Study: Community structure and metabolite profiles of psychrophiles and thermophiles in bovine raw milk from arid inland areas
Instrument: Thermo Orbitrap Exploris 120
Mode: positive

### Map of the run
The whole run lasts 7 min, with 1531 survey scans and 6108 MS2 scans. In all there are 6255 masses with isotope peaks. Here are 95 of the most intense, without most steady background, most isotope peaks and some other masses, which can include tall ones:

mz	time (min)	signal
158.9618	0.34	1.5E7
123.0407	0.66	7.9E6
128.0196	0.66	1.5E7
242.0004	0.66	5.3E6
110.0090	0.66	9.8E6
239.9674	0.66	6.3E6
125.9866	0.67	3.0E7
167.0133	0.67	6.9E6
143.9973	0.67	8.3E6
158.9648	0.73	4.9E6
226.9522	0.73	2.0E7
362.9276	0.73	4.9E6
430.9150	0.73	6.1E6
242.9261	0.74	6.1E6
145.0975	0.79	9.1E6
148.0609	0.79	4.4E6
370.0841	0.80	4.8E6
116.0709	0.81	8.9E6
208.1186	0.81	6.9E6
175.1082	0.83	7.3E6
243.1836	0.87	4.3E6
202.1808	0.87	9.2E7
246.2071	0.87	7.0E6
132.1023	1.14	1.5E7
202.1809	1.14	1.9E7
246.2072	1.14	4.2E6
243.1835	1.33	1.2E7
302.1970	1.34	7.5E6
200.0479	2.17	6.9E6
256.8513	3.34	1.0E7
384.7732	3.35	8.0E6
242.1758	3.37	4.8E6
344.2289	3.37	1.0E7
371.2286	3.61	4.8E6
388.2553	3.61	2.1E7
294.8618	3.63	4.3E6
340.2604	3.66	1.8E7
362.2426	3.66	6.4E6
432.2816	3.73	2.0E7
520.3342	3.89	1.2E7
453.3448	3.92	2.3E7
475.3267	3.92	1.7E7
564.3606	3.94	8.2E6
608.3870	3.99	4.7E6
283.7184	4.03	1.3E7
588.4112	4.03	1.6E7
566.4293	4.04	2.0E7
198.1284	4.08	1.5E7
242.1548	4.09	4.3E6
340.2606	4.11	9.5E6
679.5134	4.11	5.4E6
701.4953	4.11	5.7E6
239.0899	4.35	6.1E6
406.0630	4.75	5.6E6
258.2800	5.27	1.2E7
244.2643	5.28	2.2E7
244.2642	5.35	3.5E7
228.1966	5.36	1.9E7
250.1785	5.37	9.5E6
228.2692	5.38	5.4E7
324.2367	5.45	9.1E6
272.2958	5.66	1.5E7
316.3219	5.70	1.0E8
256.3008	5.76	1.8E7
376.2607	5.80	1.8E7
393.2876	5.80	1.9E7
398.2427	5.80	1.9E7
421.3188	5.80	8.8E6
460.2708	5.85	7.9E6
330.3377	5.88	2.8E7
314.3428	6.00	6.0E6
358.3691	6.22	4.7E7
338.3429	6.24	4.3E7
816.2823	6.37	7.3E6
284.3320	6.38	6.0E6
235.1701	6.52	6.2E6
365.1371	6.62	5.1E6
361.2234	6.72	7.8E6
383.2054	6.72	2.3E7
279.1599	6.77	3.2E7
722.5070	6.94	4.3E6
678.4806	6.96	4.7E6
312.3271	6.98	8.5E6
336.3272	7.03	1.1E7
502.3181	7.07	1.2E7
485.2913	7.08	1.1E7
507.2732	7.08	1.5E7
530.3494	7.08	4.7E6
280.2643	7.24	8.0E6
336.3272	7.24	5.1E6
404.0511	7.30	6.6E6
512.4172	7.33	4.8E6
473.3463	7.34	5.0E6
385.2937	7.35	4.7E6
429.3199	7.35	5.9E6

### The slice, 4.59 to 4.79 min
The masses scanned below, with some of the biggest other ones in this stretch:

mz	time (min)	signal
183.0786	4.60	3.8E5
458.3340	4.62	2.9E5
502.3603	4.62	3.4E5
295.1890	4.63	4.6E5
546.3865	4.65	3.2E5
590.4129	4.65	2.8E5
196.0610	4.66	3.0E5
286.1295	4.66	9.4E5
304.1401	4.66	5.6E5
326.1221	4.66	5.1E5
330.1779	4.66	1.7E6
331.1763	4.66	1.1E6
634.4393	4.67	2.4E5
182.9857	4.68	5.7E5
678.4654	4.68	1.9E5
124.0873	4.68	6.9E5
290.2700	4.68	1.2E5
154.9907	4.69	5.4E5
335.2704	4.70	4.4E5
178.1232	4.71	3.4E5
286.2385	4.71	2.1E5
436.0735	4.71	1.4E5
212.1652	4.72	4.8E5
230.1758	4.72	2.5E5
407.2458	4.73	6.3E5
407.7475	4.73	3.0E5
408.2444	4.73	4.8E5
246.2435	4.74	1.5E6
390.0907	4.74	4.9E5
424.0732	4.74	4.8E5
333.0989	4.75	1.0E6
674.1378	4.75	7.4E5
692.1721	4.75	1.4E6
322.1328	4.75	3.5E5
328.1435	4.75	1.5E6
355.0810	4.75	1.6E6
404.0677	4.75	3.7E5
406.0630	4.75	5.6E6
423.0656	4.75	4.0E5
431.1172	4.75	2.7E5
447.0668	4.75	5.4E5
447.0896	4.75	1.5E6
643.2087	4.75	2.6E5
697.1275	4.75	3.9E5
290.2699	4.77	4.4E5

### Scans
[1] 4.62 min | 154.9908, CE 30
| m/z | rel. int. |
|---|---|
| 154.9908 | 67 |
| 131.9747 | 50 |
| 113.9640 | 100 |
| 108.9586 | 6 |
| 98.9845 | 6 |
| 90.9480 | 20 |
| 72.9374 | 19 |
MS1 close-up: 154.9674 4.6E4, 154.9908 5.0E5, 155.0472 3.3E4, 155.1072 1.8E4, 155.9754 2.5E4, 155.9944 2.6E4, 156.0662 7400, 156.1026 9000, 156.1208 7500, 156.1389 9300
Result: Likely inorganic or metal-containing ion. Confidence 0.80.

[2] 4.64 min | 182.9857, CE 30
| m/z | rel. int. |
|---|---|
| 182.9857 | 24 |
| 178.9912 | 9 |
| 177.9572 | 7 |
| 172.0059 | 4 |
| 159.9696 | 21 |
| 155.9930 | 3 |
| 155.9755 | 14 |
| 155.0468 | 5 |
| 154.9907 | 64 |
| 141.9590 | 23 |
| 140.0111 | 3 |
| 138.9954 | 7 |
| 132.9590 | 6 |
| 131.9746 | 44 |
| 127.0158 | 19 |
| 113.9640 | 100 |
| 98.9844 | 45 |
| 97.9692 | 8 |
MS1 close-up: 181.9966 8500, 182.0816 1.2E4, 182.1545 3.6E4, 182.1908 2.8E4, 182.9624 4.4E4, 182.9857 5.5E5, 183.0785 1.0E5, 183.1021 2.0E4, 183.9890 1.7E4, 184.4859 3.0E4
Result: Likely inorganic or metal-containing ion. Confidence 0.80.

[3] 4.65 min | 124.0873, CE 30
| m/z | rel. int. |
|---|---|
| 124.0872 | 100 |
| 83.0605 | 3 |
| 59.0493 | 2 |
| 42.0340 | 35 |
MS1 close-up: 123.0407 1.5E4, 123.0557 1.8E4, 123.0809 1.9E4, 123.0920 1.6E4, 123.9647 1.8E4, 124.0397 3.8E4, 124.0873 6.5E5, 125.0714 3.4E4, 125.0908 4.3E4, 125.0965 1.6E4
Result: Composition C6H10N3+; not identified further. Confidence 0.98.
Peak assignments:
- 124.0872 C6H10N3+ precursor
- 83.0605 C4H7N2+ loss of C2H3N
- 42.0340 C2H4N+ loss of C4H6N2

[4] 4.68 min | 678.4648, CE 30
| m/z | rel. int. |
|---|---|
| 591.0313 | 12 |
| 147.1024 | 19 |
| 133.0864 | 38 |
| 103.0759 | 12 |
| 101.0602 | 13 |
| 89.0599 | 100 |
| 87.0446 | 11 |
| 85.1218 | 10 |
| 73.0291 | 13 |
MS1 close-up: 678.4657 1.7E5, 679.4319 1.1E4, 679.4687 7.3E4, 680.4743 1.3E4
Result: Likely formula C31H64O14 ([M+NH4]+, ion C31H68NO14+). Confidence 0.91.
Peak assignments:
- 147.1024 C7H15O3+
- 133.0864 C6H13O3+
- 103.0759 C5H11O2+
- 101.0602 C5H9O2+
- 89.0599 C4H9O2+
- 87.0446 C4H7O2+
- 73.0291 C3H5O2+

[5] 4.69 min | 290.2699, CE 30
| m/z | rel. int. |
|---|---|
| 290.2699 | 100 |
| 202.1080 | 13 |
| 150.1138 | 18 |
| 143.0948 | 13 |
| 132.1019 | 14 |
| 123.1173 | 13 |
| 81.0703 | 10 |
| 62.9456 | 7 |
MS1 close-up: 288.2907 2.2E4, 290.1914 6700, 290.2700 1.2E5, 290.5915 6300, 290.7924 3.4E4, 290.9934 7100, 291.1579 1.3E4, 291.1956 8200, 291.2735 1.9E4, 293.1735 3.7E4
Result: Tentative composition C16H36NO3+. Confidence 0.75.
Peak assignments:
- 290.2699 C16H36NO3+ precursor
- 150.1138 C6H16NO3+
- 132.1019 C6H14NO2+
- 123.1173 C9H15+
- 81.0703 C6H9+
Possible structures for C16H36NO3 [M]+ (probability):
- decyl-tris(2-hydroxyethyl)azanium, CCCCCCCCCC[N+](CCO)(CCO)CCO: 0.38
- none of these: 0.62

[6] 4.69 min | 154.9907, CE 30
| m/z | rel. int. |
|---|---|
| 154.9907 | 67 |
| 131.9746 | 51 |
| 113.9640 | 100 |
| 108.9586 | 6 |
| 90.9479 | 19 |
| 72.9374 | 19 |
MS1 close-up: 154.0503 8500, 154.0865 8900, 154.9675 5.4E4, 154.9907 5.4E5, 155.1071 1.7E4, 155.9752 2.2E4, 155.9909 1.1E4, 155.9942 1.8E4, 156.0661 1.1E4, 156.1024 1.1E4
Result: Likely inorganic or metal-containing ion. Confidence 0.80.

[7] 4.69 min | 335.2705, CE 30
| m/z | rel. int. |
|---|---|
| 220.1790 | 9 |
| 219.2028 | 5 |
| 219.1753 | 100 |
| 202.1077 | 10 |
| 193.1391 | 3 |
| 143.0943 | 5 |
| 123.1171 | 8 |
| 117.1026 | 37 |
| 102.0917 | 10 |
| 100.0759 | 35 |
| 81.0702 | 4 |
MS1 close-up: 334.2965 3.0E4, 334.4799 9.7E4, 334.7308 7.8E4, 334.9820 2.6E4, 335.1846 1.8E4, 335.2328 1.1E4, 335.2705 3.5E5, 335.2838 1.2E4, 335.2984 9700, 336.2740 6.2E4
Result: Tentative composition C20H35N2O2+. Confidence 0.76.
Peak assignments:
- 219.1753 C15H23O+
- 123.1171 C9H15+
- 117.1026 C5H13N2O+
- 102.0917 C5H12NO+
- 100.0759 C5H10NO+
- 81.0702 C6H9+

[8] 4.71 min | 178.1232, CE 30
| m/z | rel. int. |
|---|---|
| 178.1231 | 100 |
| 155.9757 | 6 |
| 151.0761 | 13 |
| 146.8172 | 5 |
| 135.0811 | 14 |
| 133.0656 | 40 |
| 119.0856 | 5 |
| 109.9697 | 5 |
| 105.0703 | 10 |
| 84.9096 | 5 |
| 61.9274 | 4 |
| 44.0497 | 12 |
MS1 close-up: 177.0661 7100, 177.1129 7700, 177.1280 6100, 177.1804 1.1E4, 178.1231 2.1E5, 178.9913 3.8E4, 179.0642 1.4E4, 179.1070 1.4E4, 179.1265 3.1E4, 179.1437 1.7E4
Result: Composition C11H16NO+; not identified further. Confidence 0.99.
Peak assignments:
- 178.1231 C11H16NO+ precursor
- 135.0811 C9H11O+ loss of C2H5N
- 133.0656 C9H9O+ loss of C2H7N
- 119.0856 C9H11+ loss of C2H5NO
- 105.0703 C8H9+ loss of C3H7NO
- 44.0497 C2H6N+

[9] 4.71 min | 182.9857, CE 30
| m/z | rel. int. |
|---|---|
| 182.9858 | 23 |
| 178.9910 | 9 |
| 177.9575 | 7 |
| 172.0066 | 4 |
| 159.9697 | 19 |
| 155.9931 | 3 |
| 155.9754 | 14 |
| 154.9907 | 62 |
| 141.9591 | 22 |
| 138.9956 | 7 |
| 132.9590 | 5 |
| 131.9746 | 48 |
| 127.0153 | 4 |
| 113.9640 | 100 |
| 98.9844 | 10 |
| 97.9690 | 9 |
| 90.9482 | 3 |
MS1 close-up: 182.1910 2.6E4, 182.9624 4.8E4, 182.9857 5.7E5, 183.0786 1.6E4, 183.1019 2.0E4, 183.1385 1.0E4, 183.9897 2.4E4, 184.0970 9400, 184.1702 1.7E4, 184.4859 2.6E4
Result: Likely inorganic or metal-containing ion. Confidence 0.80.

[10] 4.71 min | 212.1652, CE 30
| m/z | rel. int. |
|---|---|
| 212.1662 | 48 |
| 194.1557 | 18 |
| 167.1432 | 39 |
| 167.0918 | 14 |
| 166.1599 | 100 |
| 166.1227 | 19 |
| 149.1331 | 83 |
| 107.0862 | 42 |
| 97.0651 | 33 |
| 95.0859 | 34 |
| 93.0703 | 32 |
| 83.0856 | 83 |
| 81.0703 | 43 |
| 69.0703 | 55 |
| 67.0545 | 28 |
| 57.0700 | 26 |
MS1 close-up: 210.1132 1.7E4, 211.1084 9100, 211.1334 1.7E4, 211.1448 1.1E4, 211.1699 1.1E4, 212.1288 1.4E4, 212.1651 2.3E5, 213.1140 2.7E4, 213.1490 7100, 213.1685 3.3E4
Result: Composition C12H22NO2+; not identified further. Confidence 1.00.
Peak assignments:
- 212.1662 C12H22NO2+ precursor
- 167.1432 C11H19O+ loss of CH3NO
- 166.1599 C11H20N+ loss of CH2O2
- 166.1227 C10H16NO+ loss of C2H6O
- 149.1331 C11H17+ loss of CH5NO2
- 107.0862 C8H11+
- 97.0651 C6H9O+
- 95.0859 C7H11+
- 93.0703 C7H9+
- 83.0856 C6H11+
- 81.0703 C6H9+
- 69.0703 C5H9+
- 67.0545 C5H7+
- 57.0700 C4H9+

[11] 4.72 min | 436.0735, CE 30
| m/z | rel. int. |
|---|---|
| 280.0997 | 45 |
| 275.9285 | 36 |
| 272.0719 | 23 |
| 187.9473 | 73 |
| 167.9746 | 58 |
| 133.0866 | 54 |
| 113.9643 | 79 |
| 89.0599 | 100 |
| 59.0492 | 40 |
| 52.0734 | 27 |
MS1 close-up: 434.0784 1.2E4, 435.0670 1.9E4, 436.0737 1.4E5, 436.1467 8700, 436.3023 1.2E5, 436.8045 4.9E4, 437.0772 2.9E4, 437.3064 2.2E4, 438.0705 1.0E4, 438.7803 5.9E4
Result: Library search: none. No formula scored well. Low-mass fragments fit 133.0866 C6H13O3+, 89.0599 C4H9O2+, 59.0492 C3H7O+. The spectrum may be mixed.

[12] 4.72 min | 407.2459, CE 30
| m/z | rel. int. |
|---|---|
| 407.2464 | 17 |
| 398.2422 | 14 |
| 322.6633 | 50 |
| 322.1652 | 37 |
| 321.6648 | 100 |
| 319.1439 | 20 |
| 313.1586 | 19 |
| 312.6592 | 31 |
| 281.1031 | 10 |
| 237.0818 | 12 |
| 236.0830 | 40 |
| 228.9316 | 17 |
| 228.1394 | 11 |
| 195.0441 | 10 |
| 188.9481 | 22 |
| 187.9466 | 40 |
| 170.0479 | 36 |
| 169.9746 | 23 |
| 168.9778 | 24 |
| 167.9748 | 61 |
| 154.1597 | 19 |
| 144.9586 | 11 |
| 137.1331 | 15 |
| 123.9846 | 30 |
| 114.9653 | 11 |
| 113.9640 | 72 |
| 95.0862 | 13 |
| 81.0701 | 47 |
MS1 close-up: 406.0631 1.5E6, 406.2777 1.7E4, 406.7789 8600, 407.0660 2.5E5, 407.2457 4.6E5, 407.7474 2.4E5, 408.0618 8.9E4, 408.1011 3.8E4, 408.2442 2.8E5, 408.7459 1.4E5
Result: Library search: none. No formula scored well. Low-mass fragments fit 154.1597 C10H20N+, 137.1331 C10H17+, 95.0862 C7H11+, 81.0701 C6H9+. The spectrum may be mixed.

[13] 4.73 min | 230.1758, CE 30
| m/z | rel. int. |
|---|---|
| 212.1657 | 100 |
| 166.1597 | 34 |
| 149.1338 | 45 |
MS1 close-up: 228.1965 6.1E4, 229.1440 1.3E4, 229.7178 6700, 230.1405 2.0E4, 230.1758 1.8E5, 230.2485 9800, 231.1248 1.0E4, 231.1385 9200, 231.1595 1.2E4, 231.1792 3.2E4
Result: Likely formula C12H23NO3 ([M+H]+, ion C12H24NO3+). Confidence 0.95.
Peak assignments:
- 212.1657 C12H22NO2+ loss of H2O
- 166.1597 C11H20N+ loss of CH2O2 + H2O
- 149.1338 C11H17+

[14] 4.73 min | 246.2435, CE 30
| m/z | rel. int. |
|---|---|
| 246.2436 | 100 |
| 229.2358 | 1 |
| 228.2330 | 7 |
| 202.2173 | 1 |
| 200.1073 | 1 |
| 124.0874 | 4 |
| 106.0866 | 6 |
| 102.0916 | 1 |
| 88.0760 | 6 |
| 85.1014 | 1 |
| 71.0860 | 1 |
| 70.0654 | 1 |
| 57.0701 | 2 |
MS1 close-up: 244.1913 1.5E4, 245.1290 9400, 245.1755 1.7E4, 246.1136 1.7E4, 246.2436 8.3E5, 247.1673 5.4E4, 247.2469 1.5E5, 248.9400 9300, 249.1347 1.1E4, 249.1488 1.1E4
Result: Composition C14H32NO2+; not identified further. Confidence 1.00.
Peak assignments:
- 246.2436 C14H32NO2+ precursor
- 228.2330 C14H30NO+ loss of H2O
- 202.2173 C12H28NO+ loss of C2H4O
- 85.1014 C6H13+
- 71.0860 C5H11+
- 57.0701 C4H9+

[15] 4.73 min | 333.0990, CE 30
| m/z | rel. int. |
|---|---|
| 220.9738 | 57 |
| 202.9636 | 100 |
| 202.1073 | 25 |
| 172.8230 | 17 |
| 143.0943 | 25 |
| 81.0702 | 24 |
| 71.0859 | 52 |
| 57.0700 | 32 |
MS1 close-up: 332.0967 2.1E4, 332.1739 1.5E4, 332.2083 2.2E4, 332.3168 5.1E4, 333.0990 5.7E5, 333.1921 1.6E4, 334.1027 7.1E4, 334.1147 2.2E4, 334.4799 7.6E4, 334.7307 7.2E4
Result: Likely formula C12H22O7S ([M+Na]+, ion C12H22NaO7S+). Another ion of the same compound would help confirm this. Confidence 0.92.
Peak assignments:
- 220.9738 C4H6NaO7S+
- 202.9636 C4H4NaO6S+
- 81.0702 C6H9+
- 71.0859 C5H11+
- 57.0700 C4H9+

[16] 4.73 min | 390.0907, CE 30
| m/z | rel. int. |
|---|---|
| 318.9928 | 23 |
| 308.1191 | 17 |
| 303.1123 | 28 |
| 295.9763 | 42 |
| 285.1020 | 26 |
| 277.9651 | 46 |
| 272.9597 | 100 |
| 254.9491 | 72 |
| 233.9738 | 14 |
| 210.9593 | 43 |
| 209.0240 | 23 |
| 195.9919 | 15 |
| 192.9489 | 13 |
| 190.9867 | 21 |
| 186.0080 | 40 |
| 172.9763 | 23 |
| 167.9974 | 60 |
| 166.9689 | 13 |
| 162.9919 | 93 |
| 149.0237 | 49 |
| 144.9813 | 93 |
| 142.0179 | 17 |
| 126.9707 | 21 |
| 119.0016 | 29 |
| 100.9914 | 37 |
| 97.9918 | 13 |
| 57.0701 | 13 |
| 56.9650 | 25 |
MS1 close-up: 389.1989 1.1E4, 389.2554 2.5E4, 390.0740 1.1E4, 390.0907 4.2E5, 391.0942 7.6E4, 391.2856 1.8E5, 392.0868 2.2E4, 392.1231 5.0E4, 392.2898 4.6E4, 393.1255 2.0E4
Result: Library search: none. No formula scored well. Low-mass fragments fit 57.0701 C4H9+.

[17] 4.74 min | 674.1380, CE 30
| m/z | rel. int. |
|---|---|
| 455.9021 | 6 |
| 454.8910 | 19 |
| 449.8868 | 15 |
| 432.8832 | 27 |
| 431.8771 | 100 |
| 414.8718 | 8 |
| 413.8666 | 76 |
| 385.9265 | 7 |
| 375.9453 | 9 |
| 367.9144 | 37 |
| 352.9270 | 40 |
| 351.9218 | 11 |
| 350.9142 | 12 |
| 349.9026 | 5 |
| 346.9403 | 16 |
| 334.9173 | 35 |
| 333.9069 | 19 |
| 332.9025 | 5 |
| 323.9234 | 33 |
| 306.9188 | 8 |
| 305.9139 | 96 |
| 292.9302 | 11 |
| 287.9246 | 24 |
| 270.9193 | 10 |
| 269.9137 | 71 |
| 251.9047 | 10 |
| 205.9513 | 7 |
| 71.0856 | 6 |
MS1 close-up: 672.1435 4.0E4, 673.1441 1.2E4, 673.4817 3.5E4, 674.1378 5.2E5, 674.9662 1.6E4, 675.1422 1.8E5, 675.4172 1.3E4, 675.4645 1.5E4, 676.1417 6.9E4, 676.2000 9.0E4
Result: Likely inorganic or metal-containing ion. Confidence 0.65.

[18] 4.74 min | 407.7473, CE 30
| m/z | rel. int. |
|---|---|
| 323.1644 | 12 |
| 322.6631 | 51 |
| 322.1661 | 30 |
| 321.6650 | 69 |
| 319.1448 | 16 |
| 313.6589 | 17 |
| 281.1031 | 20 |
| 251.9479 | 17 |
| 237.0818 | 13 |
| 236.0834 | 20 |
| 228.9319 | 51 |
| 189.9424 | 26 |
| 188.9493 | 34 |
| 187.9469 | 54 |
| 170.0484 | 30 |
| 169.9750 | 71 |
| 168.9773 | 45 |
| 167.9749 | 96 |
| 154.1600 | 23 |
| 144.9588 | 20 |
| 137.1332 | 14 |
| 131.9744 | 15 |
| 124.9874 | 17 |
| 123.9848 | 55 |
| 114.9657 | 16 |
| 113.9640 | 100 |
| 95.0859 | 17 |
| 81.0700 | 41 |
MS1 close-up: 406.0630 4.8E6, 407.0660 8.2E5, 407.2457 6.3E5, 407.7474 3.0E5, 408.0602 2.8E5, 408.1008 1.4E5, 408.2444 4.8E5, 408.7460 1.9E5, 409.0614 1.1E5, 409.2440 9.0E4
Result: Likely inorganic or metal-containing ion. Confidence 0.65. The spectrum may be mixed.

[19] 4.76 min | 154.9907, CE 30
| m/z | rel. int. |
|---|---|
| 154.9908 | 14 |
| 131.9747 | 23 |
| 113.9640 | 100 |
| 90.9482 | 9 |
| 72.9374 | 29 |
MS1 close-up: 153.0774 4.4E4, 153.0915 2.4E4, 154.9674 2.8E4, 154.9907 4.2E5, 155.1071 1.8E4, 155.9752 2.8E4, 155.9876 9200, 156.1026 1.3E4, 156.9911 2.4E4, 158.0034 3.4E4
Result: Likely inorganic or metal-containing ion. Confidence 0.80.

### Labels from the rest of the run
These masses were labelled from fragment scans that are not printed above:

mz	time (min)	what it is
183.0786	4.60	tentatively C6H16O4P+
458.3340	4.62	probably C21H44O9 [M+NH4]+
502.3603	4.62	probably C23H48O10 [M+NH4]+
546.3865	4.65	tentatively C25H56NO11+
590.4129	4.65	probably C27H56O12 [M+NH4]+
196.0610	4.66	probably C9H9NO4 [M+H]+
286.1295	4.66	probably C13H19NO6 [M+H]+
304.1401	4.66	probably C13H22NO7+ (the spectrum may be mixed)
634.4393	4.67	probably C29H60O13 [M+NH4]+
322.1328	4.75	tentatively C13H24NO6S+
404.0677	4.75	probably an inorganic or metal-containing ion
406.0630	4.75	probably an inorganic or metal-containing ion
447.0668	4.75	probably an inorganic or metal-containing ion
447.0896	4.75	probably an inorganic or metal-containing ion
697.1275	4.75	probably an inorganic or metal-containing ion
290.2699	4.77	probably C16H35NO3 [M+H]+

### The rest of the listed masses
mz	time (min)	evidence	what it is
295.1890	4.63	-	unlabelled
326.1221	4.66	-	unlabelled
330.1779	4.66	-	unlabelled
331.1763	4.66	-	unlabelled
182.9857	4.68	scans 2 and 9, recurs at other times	probably an inorganic or metal-containing ion (perhaps background, or a peak's tail)
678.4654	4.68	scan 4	probably C31H64O14 [M+NH4]+
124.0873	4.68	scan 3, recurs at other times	C6H10N3+ (perhaps background, or a peak's tail)
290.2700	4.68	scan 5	tentatively C16H36NO3+
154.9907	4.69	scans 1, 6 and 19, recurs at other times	probably an inorganic or metal-containing ion (perhaps background, or a peak's tail)
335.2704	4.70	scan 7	tentatively C20H35N2O2+
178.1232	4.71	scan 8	C11H16NO+
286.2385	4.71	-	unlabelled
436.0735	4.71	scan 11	unlabelled
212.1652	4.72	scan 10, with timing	C12H22NO2+, probably an in-source fragment of the molecule that gives 230.1758 (C12H23NO3)
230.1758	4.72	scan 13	probably C12H23NO3 [M+H]+
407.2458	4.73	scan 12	unlabelled
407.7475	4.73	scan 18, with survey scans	probably an isotope peak of 407.2458
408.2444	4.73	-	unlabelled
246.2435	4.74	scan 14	C14H32NO2+
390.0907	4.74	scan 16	unlabelled
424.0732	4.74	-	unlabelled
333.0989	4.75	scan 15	probably C12H22O7S [M+Na]+
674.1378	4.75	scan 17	probably an inorganic or metal-containing ion
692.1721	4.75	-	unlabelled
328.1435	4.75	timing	probably [M+NH4]+ of the molecule that gives 333.0989 (C12H22O7S)
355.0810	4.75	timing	probably [M+2Na-H]+ of the molecule that gives 333.0989 (C12H22O7S)
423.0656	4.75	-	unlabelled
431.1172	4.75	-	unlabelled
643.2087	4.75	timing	probably [2M+Na]+ of the molecule that gives 333.0989 (C12H22O7S)

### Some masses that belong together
- At 4.72 min, 2 masses probably come from one molecule, C12H23NO3: 230.1758 [M+H]+ and 212.1652 fragment.
- At 4.75 min, 4 masses probably come from one molecule, C12H22O7S: 333.0989 [M+Na]+, 328.1435 [M+NH4]+, 355.0810 [M+2Na-H]+ and 643.2087 [2M+Na]+.